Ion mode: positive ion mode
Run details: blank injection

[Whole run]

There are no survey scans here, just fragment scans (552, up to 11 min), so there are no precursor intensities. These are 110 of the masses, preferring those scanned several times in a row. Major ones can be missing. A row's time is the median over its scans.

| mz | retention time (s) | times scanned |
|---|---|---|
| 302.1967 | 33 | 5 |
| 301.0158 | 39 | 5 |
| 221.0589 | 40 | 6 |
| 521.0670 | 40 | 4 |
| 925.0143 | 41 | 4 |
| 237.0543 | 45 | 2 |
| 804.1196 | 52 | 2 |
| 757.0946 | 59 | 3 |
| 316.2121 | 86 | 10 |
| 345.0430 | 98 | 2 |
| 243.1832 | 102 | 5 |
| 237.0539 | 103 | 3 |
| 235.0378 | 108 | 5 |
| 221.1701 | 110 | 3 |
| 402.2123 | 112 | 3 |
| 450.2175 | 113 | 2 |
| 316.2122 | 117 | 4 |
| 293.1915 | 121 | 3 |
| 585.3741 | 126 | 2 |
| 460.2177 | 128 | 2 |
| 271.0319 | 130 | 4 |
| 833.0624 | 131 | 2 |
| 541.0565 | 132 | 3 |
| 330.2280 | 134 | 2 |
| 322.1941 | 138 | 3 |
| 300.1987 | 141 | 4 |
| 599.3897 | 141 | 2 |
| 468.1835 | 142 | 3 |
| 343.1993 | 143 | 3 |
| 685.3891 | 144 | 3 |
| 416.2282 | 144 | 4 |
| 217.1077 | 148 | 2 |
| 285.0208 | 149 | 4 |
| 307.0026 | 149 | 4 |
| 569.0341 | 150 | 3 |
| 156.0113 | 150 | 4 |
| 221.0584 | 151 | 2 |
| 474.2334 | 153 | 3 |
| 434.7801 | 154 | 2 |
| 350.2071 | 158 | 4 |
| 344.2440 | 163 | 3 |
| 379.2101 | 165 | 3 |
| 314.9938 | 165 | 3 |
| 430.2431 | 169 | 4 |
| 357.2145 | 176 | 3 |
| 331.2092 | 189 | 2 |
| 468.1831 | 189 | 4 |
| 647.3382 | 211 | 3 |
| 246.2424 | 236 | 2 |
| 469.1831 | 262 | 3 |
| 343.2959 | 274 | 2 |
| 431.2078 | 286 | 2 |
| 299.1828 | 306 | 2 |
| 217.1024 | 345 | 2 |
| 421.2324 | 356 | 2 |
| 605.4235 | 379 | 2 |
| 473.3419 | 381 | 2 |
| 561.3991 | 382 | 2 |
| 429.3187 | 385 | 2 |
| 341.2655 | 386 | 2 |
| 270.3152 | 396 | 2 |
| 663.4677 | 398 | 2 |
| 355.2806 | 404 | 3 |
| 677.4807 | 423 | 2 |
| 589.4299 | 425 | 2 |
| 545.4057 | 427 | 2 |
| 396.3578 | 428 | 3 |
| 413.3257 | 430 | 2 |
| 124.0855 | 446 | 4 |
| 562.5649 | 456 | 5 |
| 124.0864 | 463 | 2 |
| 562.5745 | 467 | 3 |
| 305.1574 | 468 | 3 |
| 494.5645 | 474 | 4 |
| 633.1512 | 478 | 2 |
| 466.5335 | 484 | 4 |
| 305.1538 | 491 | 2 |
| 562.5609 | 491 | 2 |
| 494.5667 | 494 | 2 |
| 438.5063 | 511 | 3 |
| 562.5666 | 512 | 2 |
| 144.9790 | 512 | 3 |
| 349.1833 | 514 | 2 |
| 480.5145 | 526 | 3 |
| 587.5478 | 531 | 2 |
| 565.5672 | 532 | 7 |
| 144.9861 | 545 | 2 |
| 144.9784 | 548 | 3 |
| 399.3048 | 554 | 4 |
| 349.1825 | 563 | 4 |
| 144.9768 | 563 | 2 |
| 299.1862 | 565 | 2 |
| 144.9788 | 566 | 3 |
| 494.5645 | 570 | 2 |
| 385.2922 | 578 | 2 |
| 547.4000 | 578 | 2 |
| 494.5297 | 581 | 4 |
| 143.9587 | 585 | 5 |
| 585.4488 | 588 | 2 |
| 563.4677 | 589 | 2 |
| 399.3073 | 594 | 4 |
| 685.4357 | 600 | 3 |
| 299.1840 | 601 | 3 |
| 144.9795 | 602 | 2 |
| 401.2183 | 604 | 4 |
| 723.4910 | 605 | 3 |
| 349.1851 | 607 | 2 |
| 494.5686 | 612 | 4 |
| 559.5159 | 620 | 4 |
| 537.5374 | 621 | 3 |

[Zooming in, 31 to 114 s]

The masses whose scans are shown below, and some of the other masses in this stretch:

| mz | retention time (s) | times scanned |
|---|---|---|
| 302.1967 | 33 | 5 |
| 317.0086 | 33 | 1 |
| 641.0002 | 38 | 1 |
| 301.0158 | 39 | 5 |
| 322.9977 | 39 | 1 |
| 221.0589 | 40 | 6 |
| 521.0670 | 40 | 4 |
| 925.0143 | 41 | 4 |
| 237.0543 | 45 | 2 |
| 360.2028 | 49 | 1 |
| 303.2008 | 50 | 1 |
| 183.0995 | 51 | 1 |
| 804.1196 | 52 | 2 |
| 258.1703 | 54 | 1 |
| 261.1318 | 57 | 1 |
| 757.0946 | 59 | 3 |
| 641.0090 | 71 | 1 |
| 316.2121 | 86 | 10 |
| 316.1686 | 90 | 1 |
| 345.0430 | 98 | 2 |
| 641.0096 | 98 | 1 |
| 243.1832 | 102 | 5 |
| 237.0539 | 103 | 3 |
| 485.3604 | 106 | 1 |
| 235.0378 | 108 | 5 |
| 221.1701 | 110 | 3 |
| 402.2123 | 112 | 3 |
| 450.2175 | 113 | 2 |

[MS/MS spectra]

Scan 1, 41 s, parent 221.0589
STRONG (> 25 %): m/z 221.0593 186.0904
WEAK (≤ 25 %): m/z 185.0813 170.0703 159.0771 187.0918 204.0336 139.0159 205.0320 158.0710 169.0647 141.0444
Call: C10H10ClN4+; most likely C10H9ClN4 as [M+H]+. No structure assigned. This scan alone may not settle the call. Estimated probability 0.84.
Ranked candidates for C10H9ClN4 [M+H]+: 4-N-(6-chloropyridazin-3-yl)benzene-1,4-diamine, Nc1ccc(Nc2ccc(Cl)nn2)cc1 (0.07) | Nc1ccc(Nc2nccc(Cl)n2)cc1 (in silico) (0.06) | something else (0.87)
Annotated peaks: 170.0703: C10H8N3+ (loss of H2ClN) | 185.0813: C10H9N4+ (loss of HCl) | 186.0904: C10H10N4+• | 221.0593: C10H10ClN4+ precursor

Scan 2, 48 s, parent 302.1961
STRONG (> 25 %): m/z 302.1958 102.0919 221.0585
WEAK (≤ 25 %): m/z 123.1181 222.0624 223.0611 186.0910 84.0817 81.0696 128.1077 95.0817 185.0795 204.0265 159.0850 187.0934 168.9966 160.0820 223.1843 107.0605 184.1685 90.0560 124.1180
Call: [M+H]+ of C15H27NO5; best candidate, uncertain: CC1(C)CC(OC(=O)CCC(=O)O)CC(C)(C)N1CCO.

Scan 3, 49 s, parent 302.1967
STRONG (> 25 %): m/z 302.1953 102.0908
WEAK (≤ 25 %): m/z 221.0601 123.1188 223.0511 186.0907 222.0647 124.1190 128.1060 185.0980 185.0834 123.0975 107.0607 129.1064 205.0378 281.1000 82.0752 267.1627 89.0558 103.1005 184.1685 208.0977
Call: [M+H]+ of C15H27NO5; best candidate, uncertain: CC1(C)CC(OC(=O)CCC(=O)O)CC(C)(C)N1CCO. Estimated probability 0.50.
Ranked candidates for C15H27NO5 [M+H]+: CC1(C)CC(OC(=O)CCC(=O)O)CC(C)(C)N1CCO (0.50) | CCON1C(C)(C)CC(OC(=O)CCC(=O)O)CC1(C)C (0.03) | something else (0.47)
Annotated peaks: 102.0908: C5H12NO+ | 128.1060: C7H14NO+ | 186.0907: C12H12NO+ | 302.1953: C15H28NO5+ precursor

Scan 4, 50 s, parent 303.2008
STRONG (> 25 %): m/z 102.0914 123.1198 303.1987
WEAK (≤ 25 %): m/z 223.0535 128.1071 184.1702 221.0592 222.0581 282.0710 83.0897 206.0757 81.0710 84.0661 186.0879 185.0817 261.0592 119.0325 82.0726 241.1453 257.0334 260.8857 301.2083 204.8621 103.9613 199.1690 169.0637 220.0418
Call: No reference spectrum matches. No formula scored well.

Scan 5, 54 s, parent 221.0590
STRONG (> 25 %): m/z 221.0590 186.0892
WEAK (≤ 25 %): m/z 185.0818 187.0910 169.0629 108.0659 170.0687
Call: C10H10ClN4+; most likely C10H9ClN4 as [M+H]+. No structure assigned. Estimated probability 0.97.
Ranked candidates for C10H9ClN4 [M+H]+: 4-N-(6-chloropyridazin-3-yl)benzene-1,4-diamine, Nc1ccc(Nc2ccc(Cl)nn2)cc1 (0.25) | 4-N-(5-chloropyrimidin-2-yl)benzene-1,4-diamine, Nc1ccc(Nc2ncc(Cl)cn2)cc1 (0.04) | Nc1ccc(Nc2nccc(Cl)n2)cc1 (in silico) (0.03) | something else (0.68)
Annotated peaks: 169.0629: C10H7N3+• | 185.0818: C10H9N4+ (loss of HCl) | 186.0892: C10H10N4+• | 221.0590: C10H10ClN4+ precursor

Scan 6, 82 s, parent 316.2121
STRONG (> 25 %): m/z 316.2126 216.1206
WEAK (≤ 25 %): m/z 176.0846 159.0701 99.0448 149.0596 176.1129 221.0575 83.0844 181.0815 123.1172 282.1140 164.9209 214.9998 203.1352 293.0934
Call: Ion formula probably C16H30NO5+.

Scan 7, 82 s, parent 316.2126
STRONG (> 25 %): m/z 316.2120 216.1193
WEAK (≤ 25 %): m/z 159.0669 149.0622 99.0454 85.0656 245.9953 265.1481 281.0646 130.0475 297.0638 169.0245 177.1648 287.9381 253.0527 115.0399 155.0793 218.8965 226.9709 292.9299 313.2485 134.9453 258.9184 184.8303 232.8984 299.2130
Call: Ion formula probably C16H30NO5+. This scan alone may not settle the call.

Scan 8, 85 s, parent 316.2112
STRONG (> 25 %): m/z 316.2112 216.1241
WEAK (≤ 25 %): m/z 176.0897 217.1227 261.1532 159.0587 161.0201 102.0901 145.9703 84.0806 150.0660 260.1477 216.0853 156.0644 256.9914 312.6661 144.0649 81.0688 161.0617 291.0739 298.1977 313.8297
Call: Ion formula probably C16H30NO5+.

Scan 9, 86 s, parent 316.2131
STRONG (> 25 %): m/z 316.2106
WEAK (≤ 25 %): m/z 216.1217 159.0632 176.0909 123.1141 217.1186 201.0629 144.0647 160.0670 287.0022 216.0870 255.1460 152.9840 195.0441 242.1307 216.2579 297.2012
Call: C16H30NO5+; most likely C16H29NO5 as [M+H]+. No structure assigned. This scan alone may not settle the call. Estimated probability 0.70.
Ranked candidates for C16H29NO5 [M+H]+: COC(=O)CCC(=O)OCCN1C(C)(C)CC(O)CC1(C)C (0.24) | C=C(CC(=O)OC)OOCCN1C(C)(C)CC(O)CC1(C)C (0.11) | something else (0.65)
Annotated peaks: 144.0647: C6H10NO3+ | 176.0909: C7H14NO4+ | 216.0870: C9H14NO5+ | 216.1217: C10H18NO4+ | 255.1460: C13H21NO4+• | 316.2106: C16H30NO5+ precursor

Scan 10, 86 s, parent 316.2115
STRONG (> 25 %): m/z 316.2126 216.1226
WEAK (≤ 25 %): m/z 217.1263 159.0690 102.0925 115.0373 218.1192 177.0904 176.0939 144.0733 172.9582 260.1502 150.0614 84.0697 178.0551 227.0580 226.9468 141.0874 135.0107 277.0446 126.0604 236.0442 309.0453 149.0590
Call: C16H30NO5+; most likely C16H29NO5 as [M+H]+. No structure assigned. This scan alone may not settle the call. Estimated probability 0.70.
Ranked candidates for C16H29NO5 [M+H]+: COC(=O)CCC(=O)OCCN1C(C)(C)CC(O)CC1(C)C (0.24) | C=C(CC(=O)OC)OOCCN1C(C)(C)CC(O)CC1(C)C (0.11) | something else (0.65)
Annotated peaks: 216.1226: C10H18NO4+ | 316.2126: C16H30NO5+ precursor

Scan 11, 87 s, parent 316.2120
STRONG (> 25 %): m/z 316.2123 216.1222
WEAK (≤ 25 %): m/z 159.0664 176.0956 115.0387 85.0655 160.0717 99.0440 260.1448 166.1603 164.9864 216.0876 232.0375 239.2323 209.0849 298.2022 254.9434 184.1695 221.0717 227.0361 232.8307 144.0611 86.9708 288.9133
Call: C16H30NO5+; most likely C16H29NO5 as [M+H]+. No structure assigned. This scan alone may not settle the call. Estimated probability 0.70.
Ranked candidates for C16H29NO5 [M+H]+: COC(=O)CCC(=O)OCCN1C(C)(C)CC(O)CC1(C)C (0.24) | C=C(CC(=O)OC)OOCCN1C(C)(C)CC(O)CC1(C)C (0.11) | something else (0.65)
Annotated peaks: 85.0655: C5H9O+ | 99.0440: C5H7O2+ | 115.0387: C5H7O3+ | 184.1695: C11H22NO+ | 216.1222: C10H18NO4+ | 316.2123: C16H30NO5+ precursor

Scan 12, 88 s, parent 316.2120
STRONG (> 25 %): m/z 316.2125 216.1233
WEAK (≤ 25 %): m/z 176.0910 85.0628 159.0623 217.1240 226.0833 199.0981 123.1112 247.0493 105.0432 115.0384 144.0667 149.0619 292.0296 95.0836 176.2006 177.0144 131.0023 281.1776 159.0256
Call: C16H30NO5+; most likely C16H29NO5 as [M+H]+. No structure assigned. This scan alone may not settle the call. Estimated probability 0.70.
Ranked candidates for C16H29NO5 [M+H]+: COC(=O)CCC(=O)OCCN1C(C)(C)CC(O)CC1(C)C (0.24) | C=C(CC(=O)OC)OOCCN1C(C)(C)CC(O)CC1(C)C (0.11) | something else (0.65)
Annotated peaks: 115.0384: C5H7O3+ | 176.0910: C7H14NO4+ | 216.1233: C10H18NO4+ | 316.2125: C16H30NO5+ precursor

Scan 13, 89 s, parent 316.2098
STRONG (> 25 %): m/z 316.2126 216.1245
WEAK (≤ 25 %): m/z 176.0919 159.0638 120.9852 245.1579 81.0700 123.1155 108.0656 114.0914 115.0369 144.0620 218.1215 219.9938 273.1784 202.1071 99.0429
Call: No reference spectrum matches. No formula scored well.

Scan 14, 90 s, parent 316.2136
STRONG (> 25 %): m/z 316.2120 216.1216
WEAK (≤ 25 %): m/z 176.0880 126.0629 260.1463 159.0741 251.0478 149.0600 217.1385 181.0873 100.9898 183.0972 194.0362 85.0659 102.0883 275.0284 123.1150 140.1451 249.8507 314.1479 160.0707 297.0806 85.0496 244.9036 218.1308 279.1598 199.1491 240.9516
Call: Ion formula probably C16H30NO5+. This scan alone may not settle the call.

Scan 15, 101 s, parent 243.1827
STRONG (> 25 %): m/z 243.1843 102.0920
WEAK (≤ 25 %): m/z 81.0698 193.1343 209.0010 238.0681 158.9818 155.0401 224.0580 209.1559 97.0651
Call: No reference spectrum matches. No formula scored well.

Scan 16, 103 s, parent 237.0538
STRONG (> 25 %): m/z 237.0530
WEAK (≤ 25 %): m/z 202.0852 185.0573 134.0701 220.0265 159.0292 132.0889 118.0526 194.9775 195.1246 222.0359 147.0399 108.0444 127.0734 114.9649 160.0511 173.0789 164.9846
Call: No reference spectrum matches. No formula scored well. Mass differences fit NH3 to 220.0265.

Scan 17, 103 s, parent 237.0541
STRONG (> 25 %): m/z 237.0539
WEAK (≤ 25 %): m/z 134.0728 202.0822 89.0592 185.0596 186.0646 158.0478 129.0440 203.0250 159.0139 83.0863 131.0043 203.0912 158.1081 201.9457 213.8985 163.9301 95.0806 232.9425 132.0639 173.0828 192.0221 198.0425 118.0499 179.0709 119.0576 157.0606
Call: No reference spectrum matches. No formula scored well.

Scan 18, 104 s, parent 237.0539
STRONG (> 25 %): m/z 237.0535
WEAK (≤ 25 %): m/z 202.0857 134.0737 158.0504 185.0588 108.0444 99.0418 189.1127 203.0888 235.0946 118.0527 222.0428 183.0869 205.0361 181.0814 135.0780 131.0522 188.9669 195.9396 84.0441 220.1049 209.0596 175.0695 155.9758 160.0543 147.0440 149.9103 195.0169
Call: Ion formula probably C10H10ClN4O+. This spectrum alone may not be enough to confirm it.

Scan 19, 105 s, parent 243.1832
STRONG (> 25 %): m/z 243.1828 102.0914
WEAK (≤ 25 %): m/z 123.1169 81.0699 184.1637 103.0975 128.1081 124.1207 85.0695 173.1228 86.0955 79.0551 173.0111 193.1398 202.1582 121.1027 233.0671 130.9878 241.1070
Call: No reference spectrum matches. No formula scored well.

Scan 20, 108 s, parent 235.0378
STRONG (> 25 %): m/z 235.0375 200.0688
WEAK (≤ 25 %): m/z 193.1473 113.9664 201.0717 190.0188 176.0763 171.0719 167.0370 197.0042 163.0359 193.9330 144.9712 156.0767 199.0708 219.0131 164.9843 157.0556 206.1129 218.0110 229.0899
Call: Ion formula probably C10H8ClN4O+.

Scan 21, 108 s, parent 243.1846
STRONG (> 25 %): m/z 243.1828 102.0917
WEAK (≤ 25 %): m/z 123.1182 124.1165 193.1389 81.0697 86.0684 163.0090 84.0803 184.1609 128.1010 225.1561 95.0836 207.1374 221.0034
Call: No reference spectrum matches. No formula scored well.

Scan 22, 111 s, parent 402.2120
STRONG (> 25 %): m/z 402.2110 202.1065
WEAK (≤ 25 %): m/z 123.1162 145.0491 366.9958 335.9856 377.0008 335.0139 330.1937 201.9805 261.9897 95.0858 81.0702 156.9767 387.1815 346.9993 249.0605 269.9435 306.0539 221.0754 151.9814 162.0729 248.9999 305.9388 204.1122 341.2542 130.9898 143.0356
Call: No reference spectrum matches. Tentative formulas, best first: C19H32NO8+ 0.44.

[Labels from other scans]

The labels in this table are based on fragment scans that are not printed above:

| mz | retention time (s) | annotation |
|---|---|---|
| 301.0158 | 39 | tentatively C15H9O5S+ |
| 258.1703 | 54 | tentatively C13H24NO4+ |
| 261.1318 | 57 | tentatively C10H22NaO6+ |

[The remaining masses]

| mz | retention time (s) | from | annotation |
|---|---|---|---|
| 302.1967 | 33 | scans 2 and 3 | tentatively CC1(C)CC(OC(=O)CCC(=O)O)CC(C)(C)N1CCO, C15H27NO5 [M+H]+, usually a lab contaminant |
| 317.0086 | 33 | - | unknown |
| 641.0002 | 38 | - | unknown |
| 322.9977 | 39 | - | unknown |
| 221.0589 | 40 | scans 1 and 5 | probably C10H9ClN4 [M+H]+ |
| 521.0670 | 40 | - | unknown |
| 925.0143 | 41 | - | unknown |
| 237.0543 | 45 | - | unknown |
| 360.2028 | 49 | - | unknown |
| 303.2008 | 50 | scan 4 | unknown |
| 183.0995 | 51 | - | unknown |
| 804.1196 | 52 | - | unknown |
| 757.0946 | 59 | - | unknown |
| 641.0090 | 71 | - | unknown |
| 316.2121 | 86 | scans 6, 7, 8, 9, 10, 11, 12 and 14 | probably C16H29NO5 [M+H]+ |
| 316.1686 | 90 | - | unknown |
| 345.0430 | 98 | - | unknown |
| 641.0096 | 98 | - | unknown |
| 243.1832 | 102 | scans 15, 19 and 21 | unknown |
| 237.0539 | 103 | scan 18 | tentatively C10H10ClN4O+ |
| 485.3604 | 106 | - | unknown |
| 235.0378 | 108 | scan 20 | tentatively C10H8ClN4O+ |
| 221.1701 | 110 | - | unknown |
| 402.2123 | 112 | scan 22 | unknown |
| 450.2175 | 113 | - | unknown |